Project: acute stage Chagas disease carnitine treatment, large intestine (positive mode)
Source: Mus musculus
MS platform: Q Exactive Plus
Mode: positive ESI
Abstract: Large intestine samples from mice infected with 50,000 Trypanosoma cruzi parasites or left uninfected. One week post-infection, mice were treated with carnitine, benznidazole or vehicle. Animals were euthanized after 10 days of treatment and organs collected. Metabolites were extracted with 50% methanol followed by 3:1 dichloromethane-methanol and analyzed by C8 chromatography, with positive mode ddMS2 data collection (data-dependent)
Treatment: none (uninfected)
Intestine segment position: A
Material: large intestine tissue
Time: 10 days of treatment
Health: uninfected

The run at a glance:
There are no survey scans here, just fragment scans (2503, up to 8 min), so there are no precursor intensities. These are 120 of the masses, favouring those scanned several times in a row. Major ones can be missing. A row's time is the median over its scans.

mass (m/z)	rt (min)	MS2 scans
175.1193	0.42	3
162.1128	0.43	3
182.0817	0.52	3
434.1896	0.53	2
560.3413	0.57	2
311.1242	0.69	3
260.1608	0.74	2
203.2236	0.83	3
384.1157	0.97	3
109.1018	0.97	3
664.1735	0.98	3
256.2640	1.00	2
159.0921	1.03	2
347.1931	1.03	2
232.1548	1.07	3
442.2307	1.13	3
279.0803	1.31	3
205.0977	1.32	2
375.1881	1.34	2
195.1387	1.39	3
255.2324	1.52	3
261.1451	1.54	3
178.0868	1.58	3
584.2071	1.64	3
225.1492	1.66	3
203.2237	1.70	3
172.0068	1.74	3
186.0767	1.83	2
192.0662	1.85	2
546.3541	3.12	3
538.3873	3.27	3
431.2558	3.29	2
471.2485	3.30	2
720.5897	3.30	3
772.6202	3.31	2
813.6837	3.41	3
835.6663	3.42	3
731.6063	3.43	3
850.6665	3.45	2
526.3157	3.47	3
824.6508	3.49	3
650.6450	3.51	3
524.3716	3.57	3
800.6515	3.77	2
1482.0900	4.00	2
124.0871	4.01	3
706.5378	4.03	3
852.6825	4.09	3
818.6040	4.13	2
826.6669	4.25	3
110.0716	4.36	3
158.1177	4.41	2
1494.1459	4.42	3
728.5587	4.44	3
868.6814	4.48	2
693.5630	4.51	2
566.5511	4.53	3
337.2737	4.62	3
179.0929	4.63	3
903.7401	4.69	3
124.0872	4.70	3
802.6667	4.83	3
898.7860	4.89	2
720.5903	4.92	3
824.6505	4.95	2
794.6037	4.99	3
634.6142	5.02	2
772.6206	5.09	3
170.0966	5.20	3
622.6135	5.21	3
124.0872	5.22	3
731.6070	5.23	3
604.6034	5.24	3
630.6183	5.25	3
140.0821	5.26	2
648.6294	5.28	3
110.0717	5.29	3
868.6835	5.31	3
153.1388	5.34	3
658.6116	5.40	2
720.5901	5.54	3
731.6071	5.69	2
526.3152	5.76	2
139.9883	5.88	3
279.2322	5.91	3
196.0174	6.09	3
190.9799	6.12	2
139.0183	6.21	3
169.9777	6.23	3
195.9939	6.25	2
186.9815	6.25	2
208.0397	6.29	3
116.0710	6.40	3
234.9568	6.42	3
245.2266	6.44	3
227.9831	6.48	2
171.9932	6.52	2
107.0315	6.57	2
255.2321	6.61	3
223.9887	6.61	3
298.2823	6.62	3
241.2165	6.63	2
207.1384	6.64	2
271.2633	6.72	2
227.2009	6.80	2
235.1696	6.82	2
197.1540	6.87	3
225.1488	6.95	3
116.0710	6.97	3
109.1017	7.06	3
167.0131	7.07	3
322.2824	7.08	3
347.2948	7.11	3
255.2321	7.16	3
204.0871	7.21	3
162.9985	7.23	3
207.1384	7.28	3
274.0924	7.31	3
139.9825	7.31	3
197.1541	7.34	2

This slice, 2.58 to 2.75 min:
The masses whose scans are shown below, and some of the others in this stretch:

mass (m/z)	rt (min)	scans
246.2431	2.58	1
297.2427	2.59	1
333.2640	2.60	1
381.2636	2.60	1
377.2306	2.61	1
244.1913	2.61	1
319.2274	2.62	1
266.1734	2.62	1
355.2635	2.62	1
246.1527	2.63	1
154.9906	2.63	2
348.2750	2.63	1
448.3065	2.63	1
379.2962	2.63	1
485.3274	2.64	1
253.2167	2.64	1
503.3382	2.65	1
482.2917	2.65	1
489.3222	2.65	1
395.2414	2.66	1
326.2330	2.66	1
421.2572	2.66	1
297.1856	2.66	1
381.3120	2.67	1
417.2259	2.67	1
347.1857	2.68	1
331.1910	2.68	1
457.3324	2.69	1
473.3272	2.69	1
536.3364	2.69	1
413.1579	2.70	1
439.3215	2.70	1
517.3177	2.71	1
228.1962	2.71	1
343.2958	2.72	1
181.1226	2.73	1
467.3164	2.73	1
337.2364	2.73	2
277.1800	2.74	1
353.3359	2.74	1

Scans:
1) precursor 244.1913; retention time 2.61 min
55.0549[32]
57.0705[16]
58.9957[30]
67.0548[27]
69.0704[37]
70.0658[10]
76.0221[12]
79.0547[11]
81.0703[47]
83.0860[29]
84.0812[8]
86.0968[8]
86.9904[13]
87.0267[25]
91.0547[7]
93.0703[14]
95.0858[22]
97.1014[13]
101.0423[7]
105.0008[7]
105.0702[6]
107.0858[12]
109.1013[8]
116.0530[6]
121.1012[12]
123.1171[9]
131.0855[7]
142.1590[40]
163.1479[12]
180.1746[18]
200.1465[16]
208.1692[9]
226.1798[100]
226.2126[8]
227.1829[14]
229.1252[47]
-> Peaks explained: 226.1798 C13H24NO2+, 142.1590 C9H20N+, 81.0703 C6H9+, 69.0704 C5H9+. Ion C13H26NO3+, likely [M+H]+ of C13H25NO3; structure open.

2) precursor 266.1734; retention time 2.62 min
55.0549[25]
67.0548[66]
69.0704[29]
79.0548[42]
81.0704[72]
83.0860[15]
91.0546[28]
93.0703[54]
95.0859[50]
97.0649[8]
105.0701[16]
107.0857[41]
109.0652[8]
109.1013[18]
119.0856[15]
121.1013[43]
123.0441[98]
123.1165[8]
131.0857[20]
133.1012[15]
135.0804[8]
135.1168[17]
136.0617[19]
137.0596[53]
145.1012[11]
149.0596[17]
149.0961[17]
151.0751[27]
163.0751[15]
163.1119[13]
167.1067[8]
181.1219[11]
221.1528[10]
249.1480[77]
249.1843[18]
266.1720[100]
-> Elutes with scan 1, and the two masses fit one molecule, C13H25NO3, as [M+H]+ there and [M+Na]+ here. So this ion is probably C13H25NNaO3+.

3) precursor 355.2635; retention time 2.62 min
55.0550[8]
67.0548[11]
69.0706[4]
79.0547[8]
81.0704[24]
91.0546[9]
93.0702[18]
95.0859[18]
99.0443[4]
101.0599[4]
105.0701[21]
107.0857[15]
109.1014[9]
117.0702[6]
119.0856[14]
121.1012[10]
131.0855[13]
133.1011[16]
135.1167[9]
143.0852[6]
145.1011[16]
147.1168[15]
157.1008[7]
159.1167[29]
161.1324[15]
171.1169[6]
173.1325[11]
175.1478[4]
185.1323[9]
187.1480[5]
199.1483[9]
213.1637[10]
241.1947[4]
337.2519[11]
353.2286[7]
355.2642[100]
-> Fragments: 159.1167 C12H15+, 105.0701 C8H9+, 95.0859 C7H11+, 81.0704 C6H9+. Ion formula C24H35O2+; adduct and structure open. Likely class: Steroids and steroid derivatives.

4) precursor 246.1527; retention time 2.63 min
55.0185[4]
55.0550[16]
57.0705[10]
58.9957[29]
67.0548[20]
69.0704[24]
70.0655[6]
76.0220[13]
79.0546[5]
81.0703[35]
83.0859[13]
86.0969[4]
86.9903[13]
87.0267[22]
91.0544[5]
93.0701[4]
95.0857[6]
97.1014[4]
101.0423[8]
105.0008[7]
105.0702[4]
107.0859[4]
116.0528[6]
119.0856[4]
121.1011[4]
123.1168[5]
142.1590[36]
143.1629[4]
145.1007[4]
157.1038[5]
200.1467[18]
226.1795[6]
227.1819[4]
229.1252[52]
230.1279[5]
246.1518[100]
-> Losses from the precursor: CH2O2 to 200.1467. Assigned ions: 229.1252 C12H21O2S+, 142.1590 C9H20N+, 87.0267 C4H7S+, 81.0703 C6H9+, 69.0704 C5H9+, 58.9957 C2H3S+. [M+H]+ of C12H23NO2S; best candidate, uncertain: 2-octyl-1,3-thiazolidine-4-carboxylic acid, CCCCCCCCC1NC(C(=O)O)CS1.
Structure candidates for C12H23NO2S [M+H]+, most likely first:
- 2-octyl-1,3-thiazolidine-4-carboxylic acid, CCCCCCCCC1NC(C(=O)O)CS1 0.69
- something else 0.31

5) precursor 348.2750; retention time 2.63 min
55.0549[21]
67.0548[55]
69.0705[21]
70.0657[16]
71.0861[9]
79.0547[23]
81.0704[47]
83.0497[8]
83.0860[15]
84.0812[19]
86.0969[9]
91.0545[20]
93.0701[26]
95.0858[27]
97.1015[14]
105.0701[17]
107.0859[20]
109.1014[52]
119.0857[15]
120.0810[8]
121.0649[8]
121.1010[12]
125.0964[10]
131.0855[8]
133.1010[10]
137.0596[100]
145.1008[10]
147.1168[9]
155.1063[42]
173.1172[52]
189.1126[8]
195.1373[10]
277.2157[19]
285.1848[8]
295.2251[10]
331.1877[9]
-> Fragments: 137.0596 C8H9O2+, 109.1014 C8H13+, 67.0548 C5H7+. Ion formula C18H38NO5+; adduct and structure open.

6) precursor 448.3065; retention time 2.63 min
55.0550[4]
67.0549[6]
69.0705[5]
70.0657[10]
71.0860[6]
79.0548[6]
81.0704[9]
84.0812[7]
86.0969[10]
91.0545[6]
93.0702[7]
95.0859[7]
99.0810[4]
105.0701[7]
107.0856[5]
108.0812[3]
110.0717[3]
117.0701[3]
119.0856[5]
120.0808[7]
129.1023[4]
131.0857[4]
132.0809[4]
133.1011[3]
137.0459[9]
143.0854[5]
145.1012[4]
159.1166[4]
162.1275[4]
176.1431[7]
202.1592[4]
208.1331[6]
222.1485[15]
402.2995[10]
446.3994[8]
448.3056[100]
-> Ion formula C26H42NO5+; adduct and structure open. Another ion of the same compound would help confirm this.

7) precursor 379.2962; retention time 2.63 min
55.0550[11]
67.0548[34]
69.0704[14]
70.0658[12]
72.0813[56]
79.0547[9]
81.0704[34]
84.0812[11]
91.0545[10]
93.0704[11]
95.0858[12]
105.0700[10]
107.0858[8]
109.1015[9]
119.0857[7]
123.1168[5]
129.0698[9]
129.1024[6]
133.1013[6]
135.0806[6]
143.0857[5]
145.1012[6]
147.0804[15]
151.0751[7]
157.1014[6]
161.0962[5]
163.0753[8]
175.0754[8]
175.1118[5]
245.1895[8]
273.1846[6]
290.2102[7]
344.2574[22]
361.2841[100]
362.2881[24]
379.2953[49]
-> Assigned ions: 361.2841 C22H37N2O2+, 81.0704 C6H9+, 72.0813 C4H10N+, 67.0548 C5H7+. Ion C22H39N2O3+, likely [M+H]+ of C22H38N2O3; structure open.

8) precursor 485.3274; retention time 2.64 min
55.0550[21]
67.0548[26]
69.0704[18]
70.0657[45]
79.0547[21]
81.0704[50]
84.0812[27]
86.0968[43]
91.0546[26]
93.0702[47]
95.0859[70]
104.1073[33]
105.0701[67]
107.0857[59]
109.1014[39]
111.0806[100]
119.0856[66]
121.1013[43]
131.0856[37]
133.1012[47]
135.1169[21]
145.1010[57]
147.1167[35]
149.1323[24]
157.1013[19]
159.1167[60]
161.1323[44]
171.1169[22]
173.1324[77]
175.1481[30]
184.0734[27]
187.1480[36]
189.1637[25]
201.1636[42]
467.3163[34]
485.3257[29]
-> Losses from the precursor: H2O to 467.3163. Low-mass fragments fit 173.1324 C13H17+, 159.1167 C12H15+, 119.0856 C9H11+, 105.0701 C8H9+, 95.0859 C7H11+. Ranked ion formulas (unconfirmed): C31H41N4O+, score 0.27. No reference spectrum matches.

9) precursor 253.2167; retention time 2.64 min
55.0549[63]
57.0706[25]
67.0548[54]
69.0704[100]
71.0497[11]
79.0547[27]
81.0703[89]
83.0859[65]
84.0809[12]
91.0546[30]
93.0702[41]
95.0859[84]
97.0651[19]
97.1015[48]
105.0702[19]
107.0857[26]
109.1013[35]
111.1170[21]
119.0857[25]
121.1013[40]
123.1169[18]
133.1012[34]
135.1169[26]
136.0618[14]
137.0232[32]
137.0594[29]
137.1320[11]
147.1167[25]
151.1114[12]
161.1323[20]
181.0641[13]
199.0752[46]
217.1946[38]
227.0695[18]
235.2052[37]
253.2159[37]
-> Low-mass fragments fit 95.0859 C7H11+, 83.0859 C6H11+, 81.0703 C6H9+, 69.0704 C5H9+, 55.0549 C4H7+. Formula: undetermined. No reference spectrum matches.

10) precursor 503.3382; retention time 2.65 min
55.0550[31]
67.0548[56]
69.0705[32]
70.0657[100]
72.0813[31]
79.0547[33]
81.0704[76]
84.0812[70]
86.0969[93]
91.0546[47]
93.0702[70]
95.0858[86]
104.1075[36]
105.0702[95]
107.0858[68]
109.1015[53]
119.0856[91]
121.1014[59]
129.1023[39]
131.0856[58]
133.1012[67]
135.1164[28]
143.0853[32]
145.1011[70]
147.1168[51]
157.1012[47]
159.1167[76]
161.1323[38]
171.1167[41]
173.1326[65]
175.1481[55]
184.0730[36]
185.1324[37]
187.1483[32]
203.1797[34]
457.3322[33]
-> Losses from the precursor: CH2O2 to 457.3322. Low-mass fragments fit 119.0856 C9H11+, 105.0702 C8H9+, 95.0858 C7H11+, 86.0969 C5H12N+, 70.0657 C4H8N+. Often a marker: 70.0657 (proline immonium); isomers are possible. Ranked ion formulas (unconfirmed): C31H43N4O2+, score 0.33. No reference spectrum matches.

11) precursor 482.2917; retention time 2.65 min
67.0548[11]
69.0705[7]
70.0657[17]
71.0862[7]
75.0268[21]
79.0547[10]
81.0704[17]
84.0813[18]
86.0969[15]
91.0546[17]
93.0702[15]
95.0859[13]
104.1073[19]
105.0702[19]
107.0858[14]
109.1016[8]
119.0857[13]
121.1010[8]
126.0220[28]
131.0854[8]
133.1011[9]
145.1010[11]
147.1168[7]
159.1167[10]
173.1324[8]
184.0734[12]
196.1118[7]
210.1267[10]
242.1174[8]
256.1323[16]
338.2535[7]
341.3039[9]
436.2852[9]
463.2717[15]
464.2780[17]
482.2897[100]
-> Losses from the precursor: CH2O2 to 436.2852. Low-mass fragments fit 105.0702 C8H9+, 104.1073 C5H14NO+, 91.0546 C7H7+, 84.0813 C5H10N+, 70.0657 C4H8N+. Often a marker: 104.1073 (choline), 91.0546 (benzyl or tropylium), 84.0813 (lysine or pipecolate immonium); isomers are possible. Ranked ion formulas (unconfirmed): C26H44NO5S+, score 0.34. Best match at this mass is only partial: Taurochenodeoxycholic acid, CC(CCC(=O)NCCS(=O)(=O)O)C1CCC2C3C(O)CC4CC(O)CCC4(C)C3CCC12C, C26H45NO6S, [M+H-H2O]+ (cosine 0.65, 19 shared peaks).

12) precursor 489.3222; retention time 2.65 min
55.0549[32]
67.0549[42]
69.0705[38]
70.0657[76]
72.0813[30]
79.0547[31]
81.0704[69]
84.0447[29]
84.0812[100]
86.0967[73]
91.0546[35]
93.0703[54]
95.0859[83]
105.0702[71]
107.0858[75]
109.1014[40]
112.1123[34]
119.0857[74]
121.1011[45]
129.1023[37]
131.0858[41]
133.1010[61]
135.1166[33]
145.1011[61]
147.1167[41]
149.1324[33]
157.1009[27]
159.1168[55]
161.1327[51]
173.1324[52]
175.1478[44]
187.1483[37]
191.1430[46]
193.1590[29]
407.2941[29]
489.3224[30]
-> Low-mass fragments fit 119.0857 C9H11+, 107.0858 C8H11+, 95.0859 C7H11+, 84.0812 C5H10N+, 70.0657 C4H8N+. Often a marker: 84.0812 (lysine or pipecolate immonium), 70.0657 (proline immonium); isomers are possible. Ranked ion formulas (unconfirmed): C30H41N4O2+, score 0.11. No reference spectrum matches.

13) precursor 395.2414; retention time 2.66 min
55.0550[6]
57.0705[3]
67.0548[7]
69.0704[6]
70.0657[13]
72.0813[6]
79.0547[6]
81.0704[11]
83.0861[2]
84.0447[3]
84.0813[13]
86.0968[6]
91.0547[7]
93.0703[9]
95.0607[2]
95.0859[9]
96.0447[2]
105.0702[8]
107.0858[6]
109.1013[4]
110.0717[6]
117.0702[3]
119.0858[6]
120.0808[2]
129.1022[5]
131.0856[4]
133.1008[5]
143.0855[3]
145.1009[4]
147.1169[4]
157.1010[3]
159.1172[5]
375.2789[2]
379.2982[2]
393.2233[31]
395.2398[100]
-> Low-mass fragments fit 95.0859 C7H11+, 93.0703 C7H9+, 84.0813 C5H10N+, 81.0704 C6H9+, 70.0657 C4H8N+. Often a marker: 84.0813 (lysine or pipecolate immonium), 70.0657 (proline immonium); isomers are possible. Formula: undetermined. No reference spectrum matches.

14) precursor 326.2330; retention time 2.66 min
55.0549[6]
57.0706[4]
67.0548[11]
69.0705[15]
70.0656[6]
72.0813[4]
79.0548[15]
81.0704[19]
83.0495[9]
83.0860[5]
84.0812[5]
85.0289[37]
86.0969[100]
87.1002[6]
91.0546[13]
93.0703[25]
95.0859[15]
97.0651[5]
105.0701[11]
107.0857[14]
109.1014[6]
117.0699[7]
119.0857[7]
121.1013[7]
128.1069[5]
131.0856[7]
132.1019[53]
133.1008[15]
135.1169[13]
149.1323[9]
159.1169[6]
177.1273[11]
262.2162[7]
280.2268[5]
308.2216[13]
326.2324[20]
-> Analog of JA-L-Ile (CCC=CCC1C(=O)CCC1CC(=O)NC(C(=O)O)C(C)CC); mass difference +2.0157, +H2. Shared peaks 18, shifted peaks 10. So [M+H]+ of C18H31NO4. The formula is firmer than the structure.

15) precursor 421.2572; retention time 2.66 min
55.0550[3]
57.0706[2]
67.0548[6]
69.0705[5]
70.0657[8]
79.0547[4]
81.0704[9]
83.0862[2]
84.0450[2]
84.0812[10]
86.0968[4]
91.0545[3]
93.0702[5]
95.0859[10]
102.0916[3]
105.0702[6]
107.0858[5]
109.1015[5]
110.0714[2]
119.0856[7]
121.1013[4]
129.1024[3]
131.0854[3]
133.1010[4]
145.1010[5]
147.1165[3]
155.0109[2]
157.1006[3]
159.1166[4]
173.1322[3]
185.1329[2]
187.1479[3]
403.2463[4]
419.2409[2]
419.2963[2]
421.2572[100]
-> Losses from the precursor: H2O to 403.2463. Low-mass fragments fit 119.0856 C9H11+, 95.0859 C7H11+, 84.0812 C5H10N+, 81.0704 C6H9+, 70.0657 C4H8N+. Often a marker: 84.0812 (lysine or pipecolate immonium), 70.0657 (proline immonium); isomers are possible. Ranked ion formulas (unconfirmed): C20H33N6O4+, score 0.10. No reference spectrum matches.

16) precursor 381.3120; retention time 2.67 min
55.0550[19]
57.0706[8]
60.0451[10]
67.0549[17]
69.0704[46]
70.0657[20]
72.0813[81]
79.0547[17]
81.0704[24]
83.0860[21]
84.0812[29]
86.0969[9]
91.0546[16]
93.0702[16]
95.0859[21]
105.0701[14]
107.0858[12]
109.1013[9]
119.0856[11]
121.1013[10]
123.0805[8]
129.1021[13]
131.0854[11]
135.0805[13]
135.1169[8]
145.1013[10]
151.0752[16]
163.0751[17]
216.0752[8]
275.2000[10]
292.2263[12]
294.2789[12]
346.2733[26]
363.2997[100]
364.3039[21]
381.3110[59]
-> Peaks explained: 363.2997 C22H39N2O2+, 72.0813 C4H10N+, 69.0704 C5H9+. Best ion formula, uncertain: C22H41N2O3+.

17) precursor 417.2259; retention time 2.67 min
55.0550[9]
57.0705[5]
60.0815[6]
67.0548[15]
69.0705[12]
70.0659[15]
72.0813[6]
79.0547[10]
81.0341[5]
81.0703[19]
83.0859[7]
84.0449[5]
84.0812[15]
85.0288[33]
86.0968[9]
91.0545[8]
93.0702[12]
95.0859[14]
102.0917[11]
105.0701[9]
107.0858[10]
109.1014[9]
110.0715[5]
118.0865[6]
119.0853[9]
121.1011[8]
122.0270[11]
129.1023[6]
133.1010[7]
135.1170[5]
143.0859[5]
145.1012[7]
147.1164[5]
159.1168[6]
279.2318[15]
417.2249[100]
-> Low-mass fragments fit 85.0288 C4H5O2+, 84.0812 C5H10N+, 81.0703 C6H9+, 70.0659 C4H8N+, 67.0548 C5H7+. Often a marker: 85.0288 (the acylcarnitine marker), 84.0812 (lysine or pipecolate immonium), 70.0659 (proline immonium); isomers are possible. Formula: undetermined. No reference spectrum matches.

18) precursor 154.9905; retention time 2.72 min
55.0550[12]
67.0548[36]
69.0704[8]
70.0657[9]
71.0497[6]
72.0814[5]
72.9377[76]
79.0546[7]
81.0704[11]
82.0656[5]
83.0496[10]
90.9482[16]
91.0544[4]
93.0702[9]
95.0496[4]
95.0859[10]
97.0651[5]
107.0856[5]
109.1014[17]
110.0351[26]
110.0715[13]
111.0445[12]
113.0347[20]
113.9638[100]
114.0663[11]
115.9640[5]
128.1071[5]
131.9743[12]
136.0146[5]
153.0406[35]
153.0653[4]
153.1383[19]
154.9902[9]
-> Likely iron adduct ion: FeC4H7N2O+.

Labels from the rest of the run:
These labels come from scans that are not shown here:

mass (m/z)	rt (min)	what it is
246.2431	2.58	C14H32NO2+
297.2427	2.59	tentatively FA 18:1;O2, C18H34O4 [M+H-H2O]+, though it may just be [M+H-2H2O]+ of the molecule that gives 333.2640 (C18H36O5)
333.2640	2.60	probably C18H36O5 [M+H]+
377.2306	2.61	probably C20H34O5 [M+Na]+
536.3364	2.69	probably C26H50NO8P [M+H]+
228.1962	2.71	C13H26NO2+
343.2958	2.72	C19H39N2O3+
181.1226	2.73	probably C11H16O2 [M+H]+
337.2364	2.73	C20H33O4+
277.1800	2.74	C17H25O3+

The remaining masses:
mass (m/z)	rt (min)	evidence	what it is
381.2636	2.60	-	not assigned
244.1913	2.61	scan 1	probably C13H25NO3 [M+H]+
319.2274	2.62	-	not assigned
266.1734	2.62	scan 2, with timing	probably [M+Na]+ of the molecule that gives 244.1913 (C13H25NO3)
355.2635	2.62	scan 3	C24H35O2+
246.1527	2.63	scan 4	tentatively 2-octyl-1,3-thiazolidine-4-carboxylic acid, C12H23NO2S [M+H]+
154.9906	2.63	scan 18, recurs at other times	probably an iron adduct ion (perhaps background, or a peak's tail)
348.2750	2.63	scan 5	C18H38NO5+
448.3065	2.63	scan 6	probably C26H42NO5+
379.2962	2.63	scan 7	probably C22H38N2O3 [M+H]+
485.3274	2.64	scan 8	not assigned
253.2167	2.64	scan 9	not assigned
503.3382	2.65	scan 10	not assigned
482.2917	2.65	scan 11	not assigned
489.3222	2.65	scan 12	not assigned
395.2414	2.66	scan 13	not assigned
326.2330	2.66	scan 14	probably C18H31NO4 [M+H]+
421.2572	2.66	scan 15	not assigned
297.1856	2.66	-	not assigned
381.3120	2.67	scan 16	tentatively C22H41N2O3+
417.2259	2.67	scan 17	not assigned
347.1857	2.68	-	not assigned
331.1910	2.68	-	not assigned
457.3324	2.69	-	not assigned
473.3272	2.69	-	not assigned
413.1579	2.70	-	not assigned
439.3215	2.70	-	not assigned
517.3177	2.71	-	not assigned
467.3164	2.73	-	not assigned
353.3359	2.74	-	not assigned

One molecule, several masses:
- At 2.61 min, 2 masses probably come from one molecule, C13H25NO3: 244.1913 [M+H]+ and 266.1734 [M+Na]+.